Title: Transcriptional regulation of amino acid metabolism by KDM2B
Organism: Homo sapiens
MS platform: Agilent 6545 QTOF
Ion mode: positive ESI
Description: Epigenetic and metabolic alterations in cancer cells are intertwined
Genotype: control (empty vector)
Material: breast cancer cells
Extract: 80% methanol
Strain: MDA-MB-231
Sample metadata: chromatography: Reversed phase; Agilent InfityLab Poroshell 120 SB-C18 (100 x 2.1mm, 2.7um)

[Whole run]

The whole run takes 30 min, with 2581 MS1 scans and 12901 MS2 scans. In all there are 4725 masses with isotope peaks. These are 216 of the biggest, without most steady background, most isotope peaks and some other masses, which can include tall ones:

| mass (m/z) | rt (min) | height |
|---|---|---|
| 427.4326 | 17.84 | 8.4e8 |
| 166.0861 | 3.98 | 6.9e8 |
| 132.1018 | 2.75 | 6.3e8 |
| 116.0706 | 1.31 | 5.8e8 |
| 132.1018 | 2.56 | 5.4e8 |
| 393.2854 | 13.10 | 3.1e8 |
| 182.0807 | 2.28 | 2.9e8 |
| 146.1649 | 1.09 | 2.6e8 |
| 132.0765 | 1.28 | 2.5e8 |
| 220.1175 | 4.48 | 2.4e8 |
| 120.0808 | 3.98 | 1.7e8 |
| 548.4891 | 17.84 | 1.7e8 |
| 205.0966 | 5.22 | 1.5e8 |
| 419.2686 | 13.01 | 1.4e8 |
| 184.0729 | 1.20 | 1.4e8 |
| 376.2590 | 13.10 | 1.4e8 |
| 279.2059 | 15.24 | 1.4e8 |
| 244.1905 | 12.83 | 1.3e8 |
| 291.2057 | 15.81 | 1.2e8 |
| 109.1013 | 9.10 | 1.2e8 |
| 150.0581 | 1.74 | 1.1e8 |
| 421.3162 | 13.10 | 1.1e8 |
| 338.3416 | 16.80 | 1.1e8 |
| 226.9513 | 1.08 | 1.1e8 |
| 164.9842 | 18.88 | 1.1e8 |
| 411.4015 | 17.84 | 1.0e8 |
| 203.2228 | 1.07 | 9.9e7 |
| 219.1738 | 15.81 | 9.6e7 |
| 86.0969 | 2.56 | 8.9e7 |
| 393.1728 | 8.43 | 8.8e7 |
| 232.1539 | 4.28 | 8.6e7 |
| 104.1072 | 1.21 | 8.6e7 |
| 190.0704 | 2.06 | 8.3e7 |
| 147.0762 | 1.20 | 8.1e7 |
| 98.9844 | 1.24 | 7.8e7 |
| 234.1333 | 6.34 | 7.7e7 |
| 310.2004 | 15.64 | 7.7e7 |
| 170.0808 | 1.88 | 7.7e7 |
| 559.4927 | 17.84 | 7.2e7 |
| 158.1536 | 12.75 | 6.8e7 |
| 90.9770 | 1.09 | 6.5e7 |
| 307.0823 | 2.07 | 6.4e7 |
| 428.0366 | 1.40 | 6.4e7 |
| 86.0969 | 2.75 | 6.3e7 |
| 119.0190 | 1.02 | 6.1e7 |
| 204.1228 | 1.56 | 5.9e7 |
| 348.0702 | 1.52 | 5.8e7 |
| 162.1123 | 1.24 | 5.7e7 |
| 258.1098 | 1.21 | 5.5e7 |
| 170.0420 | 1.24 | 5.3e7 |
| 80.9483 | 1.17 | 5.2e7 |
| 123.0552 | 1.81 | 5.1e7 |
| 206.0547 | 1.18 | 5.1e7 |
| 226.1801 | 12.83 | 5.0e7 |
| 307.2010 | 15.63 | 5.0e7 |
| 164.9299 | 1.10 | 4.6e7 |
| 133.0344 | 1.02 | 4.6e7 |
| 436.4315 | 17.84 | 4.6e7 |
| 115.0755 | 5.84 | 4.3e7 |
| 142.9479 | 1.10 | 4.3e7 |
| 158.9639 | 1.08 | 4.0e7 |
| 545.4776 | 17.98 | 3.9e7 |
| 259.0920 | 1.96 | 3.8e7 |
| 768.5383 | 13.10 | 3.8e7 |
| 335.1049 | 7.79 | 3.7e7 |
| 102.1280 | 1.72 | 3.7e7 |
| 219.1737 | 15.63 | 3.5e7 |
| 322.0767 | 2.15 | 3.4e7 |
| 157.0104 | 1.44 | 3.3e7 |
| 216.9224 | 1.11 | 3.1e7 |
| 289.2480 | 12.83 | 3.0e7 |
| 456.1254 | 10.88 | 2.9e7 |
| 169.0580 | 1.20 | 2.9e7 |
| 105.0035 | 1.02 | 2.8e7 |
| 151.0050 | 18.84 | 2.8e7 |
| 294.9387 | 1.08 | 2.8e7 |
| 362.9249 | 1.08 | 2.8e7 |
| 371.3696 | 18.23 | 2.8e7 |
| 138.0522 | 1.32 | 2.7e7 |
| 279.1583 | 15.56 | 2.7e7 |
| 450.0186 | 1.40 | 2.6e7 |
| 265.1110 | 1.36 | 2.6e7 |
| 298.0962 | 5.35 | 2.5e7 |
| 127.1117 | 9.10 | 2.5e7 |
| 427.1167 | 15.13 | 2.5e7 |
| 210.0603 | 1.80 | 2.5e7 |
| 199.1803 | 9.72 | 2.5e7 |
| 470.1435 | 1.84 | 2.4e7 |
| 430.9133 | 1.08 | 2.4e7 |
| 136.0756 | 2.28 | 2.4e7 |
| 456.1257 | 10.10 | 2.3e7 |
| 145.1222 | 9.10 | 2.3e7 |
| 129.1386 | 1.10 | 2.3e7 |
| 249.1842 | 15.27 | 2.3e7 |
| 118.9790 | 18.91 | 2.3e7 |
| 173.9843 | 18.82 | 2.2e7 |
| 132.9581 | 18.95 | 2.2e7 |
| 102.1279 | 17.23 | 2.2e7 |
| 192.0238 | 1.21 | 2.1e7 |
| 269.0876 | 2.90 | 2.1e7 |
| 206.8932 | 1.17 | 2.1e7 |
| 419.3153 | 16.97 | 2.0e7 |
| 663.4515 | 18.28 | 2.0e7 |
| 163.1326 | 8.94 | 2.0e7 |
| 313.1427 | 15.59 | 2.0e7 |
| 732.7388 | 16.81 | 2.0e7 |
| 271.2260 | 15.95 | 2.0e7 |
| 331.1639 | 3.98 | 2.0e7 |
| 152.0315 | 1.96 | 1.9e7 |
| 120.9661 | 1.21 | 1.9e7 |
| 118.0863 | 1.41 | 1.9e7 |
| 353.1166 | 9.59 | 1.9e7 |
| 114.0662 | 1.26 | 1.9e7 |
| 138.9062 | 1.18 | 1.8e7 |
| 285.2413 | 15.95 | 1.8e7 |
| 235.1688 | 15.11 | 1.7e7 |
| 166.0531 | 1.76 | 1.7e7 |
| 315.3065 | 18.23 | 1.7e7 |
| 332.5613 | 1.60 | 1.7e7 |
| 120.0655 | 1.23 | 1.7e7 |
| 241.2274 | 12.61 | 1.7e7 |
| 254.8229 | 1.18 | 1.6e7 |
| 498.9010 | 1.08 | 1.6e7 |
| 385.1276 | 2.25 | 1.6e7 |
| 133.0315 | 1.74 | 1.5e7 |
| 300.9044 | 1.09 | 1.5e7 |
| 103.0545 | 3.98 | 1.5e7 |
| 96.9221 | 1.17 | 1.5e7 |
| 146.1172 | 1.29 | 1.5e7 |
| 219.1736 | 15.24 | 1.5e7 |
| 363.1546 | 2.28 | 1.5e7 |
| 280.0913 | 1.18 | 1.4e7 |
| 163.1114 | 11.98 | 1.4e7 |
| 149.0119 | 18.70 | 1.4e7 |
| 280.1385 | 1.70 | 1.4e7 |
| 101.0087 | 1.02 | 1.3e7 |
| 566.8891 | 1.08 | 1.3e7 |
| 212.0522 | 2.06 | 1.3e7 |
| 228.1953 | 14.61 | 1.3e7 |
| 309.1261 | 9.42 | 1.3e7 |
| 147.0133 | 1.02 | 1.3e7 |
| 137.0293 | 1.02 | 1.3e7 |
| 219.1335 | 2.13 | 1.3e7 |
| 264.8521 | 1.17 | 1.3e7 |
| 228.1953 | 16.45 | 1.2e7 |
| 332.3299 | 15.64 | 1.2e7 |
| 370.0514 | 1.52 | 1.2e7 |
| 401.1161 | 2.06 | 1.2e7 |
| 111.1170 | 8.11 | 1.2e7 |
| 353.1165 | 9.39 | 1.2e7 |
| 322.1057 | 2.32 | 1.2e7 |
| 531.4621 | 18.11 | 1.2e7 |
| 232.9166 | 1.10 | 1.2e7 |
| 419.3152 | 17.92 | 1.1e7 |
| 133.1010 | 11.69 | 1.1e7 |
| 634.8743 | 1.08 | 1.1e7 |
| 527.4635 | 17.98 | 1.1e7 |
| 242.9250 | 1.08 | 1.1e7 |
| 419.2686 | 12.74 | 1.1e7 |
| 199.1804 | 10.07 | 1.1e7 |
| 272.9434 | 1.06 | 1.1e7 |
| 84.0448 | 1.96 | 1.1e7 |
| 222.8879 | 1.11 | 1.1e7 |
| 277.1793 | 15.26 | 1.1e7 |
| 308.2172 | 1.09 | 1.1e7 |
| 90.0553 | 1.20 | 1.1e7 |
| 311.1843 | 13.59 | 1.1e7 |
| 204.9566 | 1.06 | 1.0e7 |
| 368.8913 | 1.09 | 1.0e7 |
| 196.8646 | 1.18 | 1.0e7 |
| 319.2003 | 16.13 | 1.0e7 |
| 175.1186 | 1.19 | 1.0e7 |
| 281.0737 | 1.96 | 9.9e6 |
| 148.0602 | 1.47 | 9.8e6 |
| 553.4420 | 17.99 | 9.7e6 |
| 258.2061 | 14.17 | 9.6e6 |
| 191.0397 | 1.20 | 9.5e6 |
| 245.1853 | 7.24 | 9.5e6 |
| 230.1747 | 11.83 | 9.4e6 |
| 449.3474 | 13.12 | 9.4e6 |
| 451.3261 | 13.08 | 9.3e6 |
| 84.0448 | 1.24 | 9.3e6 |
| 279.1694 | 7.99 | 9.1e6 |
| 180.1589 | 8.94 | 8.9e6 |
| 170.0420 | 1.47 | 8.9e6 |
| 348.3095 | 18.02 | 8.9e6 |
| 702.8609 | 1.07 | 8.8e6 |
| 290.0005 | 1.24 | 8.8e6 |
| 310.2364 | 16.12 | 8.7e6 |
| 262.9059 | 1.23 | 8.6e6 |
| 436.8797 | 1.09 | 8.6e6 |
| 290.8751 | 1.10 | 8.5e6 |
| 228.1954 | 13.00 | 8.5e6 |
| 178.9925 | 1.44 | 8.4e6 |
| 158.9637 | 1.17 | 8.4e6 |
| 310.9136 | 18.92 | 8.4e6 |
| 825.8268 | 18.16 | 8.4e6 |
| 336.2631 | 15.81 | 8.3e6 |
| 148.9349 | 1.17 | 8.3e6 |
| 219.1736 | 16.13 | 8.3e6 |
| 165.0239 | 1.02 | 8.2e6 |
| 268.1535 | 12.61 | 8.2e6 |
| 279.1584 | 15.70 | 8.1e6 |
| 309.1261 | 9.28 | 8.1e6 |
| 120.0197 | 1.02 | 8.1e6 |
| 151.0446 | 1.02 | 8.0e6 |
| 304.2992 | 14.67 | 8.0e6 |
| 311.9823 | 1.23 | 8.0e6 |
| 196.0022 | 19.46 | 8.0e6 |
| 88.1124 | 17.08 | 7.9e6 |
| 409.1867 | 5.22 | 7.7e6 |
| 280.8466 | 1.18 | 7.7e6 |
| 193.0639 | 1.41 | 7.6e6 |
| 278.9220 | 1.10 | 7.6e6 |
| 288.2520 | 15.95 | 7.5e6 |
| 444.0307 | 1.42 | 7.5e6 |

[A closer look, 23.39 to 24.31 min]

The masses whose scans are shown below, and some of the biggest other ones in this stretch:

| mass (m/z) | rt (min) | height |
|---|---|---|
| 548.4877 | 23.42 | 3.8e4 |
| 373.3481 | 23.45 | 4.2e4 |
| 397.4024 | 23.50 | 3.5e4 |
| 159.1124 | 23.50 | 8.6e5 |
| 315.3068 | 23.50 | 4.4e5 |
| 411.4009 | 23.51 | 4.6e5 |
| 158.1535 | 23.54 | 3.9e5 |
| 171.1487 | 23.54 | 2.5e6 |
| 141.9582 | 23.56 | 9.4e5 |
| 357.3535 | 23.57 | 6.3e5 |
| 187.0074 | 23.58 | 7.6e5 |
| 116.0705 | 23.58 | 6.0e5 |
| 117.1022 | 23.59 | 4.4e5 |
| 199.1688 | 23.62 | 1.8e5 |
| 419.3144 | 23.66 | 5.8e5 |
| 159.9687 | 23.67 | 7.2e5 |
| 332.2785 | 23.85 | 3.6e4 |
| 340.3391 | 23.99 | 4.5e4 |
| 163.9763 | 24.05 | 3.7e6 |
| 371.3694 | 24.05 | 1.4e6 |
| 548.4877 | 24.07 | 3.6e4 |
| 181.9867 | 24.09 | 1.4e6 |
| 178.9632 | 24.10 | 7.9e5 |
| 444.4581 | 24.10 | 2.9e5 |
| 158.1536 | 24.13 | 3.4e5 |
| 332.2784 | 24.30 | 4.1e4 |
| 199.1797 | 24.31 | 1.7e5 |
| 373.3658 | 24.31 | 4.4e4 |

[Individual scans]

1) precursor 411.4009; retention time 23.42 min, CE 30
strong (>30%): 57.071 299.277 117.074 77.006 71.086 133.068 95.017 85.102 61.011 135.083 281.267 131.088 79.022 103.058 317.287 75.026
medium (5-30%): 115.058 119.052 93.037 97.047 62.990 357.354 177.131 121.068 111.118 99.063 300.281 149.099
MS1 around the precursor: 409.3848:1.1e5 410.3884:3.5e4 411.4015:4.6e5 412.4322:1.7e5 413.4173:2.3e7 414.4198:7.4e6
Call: By mass alone: 111.118 C8H15+, 85.102 C6H13+, 71.086 C5H11+.

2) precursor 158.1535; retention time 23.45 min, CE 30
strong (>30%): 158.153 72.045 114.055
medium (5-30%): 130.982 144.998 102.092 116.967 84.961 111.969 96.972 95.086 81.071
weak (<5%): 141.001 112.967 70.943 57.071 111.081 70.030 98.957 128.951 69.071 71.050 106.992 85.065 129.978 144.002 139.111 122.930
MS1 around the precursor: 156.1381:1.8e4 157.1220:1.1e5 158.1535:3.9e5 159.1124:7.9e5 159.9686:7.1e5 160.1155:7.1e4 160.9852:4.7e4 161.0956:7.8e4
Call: Likely formula C9H19NO ([M+H]+, ion C9H20NO+).

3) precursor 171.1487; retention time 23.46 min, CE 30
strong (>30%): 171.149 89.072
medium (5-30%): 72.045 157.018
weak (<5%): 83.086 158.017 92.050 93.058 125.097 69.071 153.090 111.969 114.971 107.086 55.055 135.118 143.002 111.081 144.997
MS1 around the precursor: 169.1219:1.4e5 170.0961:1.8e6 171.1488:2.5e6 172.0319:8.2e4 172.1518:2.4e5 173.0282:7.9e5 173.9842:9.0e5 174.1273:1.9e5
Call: Tentatively 3-Cyclohexyl-1,1-dimethylurea, CN(C)C(=O)NC1CCCCC1 (C9H18N2O, [M+H]+). Estimated probability 0.64.
Structure candidates for C9H18N2O [M+H]+, most likely first:
  3-Cyclohexyl-1,1-dimethylurea, CN(C)C(=O)NC1CCCCC1 64%
  something else 36%
Peak assignments:
  m/z 171.149 C9H19N2O+ (precursor)
  m/z 92.050 C6H6N+
  m/z 89.072 C3H9N2O+ (loss of C6H10)
  m/z 83.086 C6H11+ (loss of C3H8N2O)
  m/z 72.045 C3H6NO+ (loss of C6H13N)

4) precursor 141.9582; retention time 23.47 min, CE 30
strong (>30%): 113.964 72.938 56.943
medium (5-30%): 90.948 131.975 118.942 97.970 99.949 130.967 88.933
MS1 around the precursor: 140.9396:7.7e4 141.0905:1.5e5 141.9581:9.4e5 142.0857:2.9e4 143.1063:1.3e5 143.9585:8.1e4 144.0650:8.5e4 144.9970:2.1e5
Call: Reads as inorganic or metal-containing ion. Estimated probability 0.80.

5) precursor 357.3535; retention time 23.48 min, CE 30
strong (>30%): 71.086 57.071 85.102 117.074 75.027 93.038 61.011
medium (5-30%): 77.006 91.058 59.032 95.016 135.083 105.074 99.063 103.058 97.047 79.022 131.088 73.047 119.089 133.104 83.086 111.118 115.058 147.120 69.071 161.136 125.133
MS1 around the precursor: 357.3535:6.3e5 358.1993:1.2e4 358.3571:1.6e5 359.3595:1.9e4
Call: By mass alone: 125.133 C9H17+, 111.118 C8H15+, 85.102 C6H13+, 83.086 C6H11+, 71.086 C5H11+, 69.071 C5H9+.

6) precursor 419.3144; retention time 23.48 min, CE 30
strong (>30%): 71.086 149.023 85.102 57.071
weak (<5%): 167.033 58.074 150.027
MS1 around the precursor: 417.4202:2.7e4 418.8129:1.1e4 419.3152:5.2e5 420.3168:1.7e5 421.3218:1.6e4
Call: By mass alone: 85.102 C6H13+, 71.086 C5H11+.

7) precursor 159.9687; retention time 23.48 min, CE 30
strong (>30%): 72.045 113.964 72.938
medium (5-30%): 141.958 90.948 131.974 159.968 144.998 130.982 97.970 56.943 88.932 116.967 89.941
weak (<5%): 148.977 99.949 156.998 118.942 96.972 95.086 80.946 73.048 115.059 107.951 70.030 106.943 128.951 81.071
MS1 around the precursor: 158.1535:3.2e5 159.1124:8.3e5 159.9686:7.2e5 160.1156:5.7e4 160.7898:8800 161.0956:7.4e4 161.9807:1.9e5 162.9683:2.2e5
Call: Reads as inorganic or metal-containing ion. Estimated probability 0.80.

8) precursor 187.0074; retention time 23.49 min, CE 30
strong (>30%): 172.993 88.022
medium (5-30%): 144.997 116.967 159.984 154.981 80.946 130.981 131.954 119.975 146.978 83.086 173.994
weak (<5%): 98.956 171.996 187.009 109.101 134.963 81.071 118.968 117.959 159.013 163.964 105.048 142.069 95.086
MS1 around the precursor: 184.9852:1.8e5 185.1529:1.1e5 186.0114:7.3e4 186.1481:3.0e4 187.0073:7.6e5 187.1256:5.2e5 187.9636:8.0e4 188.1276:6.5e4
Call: Precursor loses CH4O to 154.981, C2H2O to 144.997.

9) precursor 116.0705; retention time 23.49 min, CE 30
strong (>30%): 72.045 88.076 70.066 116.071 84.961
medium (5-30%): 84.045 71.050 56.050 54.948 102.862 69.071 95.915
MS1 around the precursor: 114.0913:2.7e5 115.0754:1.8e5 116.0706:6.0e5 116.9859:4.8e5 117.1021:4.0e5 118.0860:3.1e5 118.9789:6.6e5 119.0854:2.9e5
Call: Likely formula C5H9NO2 ([M+H]+, ion C5H10NO2+). Estimated probability 0.77.
Peak assignments:
  m/z 116.071 C5H10NO2+ (precursor)
  m/z 88.076 C4H10NO+ (loss of CO)
  m/z 84.045 C4H6NO+ (loss of CH4O)
  m/z 72.045 C3H6NO+ (loss of C2H4O)
  m/z 71.050 C4H7O+ (loss of CH3NO)
  m/z 70.066 C4H8N+ (loss of CH2O2)
  m/z 56.050 C3H6N+ (loss of C2H4O2)

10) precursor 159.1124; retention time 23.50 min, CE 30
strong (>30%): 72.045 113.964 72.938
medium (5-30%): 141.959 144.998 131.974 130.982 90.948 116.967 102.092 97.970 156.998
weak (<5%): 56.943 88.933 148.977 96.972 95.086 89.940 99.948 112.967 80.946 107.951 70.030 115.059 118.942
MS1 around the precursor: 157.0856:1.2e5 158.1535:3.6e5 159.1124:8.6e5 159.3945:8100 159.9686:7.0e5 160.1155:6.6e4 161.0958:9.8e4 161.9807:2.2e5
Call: Likely formula C7H14N2O2 ([M+H]+, ion C7H15N2O2+).

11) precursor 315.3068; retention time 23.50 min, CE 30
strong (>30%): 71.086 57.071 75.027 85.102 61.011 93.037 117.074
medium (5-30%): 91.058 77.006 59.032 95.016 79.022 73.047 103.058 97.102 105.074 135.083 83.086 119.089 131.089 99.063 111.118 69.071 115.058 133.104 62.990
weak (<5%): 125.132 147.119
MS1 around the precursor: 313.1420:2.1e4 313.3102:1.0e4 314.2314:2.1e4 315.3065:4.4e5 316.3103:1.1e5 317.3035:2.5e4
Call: By mass alone: 111.118 C8H15+, 97.102 C7H13+, 85.102 C6H13+, 83.086 C6H11+, 71.086 C5H11+, 69.071 C5H9+.

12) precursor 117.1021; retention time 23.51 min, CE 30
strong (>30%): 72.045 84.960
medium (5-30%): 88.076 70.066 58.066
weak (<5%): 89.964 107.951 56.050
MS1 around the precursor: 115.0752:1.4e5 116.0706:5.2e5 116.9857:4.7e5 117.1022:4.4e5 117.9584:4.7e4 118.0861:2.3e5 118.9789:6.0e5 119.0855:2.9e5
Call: Likely formula C5H12N2O ([M+H]+, ion C5H13N2O+). Estimated probability 0.90. The spectrum may be mixed.
Structure candidates for C5H12N2O [M+H]+, most likely first:
  Tetramethylurea, CN(C)C(=O)N(C)C 53%
  3-amino-N,N-dimethylpropanamide, CN(C)C(=O)CCN 3%
  something else 44%
Peak assignments:
  m/z 88.076 C4H10NO+ (loss of CH3N)
  m/z 72.045 C3H6NO+ (loss of C2H7N)
  m/z 70.066 C4H8N+ (loss of CH5NO)
  m/z 58.066 C3H8N+ (loss of C2H5NO)
  m/z 56.050 C3H6N+ (loss of C2H7NO)

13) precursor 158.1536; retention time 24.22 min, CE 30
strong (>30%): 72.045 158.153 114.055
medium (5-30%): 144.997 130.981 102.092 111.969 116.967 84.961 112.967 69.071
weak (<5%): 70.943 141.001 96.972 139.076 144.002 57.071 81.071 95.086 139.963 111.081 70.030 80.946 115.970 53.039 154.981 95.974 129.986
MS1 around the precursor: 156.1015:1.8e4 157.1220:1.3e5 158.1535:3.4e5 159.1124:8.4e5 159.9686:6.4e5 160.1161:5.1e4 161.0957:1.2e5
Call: Likely formula C9H19NO ([M+H]+, ion C9H20NO+). Estimated probability 0.88.
Peak assignments:
  m/z 158.153 C9H20NO+ (precursor)
  m/z 102.092 C5H12NO+ (loss of C4H8)
  m/z 72.045 C3H6NO+ (loss of C6H14)
  m/z 69.071 C5H9+ (loss of C4H11NO)

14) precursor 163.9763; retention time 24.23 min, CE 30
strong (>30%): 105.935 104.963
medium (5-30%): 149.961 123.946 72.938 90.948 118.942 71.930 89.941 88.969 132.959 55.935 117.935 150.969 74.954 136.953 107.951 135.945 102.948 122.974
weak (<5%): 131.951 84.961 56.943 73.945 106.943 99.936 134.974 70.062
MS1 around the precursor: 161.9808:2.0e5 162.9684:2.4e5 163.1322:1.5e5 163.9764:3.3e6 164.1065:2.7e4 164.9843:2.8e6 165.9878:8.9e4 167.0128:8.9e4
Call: Reads as inorganic or metal-containing ion. Estimated probability 0.80.

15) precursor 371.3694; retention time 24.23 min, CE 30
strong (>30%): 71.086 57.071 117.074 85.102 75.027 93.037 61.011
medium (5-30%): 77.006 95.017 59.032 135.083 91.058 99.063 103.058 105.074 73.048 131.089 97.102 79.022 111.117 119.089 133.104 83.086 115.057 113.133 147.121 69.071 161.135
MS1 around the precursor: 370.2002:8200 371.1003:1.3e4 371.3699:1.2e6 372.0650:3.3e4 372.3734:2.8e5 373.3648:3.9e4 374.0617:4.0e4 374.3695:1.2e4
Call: By mass alone: 113.133 C8H17+, 111.117 C8H15+, 97.102 C7H13+, 85.102 C6H13+, 83.086 C6H11+, 71.086 C5H11+, 69.071 C5H9+.

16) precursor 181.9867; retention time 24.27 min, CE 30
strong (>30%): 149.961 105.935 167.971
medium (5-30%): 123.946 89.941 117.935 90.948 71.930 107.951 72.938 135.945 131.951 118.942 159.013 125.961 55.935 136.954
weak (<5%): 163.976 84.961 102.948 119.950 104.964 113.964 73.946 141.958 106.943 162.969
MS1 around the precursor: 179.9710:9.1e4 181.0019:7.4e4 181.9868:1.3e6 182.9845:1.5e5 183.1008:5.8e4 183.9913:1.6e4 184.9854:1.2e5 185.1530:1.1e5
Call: Reads as inorganic or metal-containing ion. Estimated probability 0.80.

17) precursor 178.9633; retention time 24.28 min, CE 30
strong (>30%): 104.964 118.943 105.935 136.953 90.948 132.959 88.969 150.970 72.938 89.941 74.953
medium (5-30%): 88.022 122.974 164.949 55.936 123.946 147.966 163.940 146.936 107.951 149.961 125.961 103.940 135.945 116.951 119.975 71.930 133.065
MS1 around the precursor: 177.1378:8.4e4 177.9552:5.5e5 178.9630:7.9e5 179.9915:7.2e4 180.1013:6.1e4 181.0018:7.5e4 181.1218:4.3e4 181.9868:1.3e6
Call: Reads as inorganic or metal-containing ion. Estimated probability 0.80.

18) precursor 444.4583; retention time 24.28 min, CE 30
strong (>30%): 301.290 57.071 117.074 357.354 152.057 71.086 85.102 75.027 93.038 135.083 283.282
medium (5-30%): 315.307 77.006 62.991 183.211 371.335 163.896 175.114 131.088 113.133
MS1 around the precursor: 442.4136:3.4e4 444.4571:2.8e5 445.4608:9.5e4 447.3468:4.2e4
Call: By mass alone: 113.133 C8H17+, 85.102 C6H13+, 71.086 C5H11+.

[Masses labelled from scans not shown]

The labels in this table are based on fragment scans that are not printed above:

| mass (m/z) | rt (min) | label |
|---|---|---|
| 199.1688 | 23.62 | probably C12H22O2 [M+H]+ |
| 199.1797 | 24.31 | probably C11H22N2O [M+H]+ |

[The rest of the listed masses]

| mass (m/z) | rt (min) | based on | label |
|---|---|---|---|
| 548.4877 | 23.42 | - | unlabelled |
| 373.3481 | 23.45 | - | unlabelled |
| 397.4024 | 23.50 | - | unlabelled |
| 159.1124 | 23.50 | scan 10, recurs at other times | probably C7H14N2O2 [M+H]+ (perhaps background, or a peak's tail) |
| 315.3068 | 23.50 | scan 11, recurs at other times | unlabelled (perhaps background, or a peak's tail) |
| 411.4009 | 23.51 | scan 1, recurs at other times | unlabelled (perhaps background, or a peak's tail) |
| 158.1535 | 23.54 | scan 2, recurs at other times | probably C9H19NO [M+H]+ (perhaps background, or a peak's tail) |
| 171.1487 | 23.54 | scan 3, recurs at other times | tentatively 3-Cyclohexyl-1,1-dimethylurea, C9H18N2O [M+H]+ (perhaps background, or a peak's tail) |
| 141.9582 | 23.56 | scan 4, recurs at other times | probably an inorganic or metal-containing ion (perhaps background, or a peak's tail) |
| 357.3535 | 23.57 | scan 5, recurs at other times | unlabelled (perhaps background, or a peak's tail) |
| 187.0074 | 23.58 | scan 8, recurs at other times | unlabelled (perhaps background, or a peak's tail) |
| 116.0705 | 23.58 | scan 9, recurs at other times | probably C5H9NO2 [M+H]+ (perhaps background, or a peak's tail) |
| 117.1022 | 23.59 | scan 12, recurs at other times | probably C5H12N2O [M+H]+ (the spectrum may be mixed) (perhaps background, or a peak's tail) |
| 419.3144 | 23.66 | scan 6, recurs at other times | unlabelled (perhaps background, or a peak's tail) |
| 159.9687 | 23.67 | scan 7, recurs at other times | probably an inorganic or metal-containing ion (perhaps background, or a peak's tail) |
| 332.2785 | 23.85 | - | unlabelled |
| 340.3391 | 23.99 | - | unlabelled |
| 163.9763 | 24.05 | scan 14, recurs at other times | probably an inorganic or metal-containing ion (perhaps background, or a peak's tail) |
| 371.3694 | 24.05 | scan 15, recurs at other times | unlabelled (perhaps background, or a peak's tail) |
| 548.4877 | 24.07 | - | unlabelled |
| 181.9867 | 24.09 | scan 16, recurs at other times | probably an inorganic or metal-containing ion (perhaps background, or a peak's tail) |
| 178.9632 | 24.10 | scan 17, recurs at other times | probably an inorganic or metal-containing ion (perhaps background, or a peak's tail) |
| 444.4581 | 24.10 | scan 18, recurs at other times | unlabelled (perhaps background, or a peak's tail) |
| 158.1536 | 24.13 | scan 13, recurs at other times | probably C9H19NO [M+H]+ (perhaps background, or a peak's tail) |
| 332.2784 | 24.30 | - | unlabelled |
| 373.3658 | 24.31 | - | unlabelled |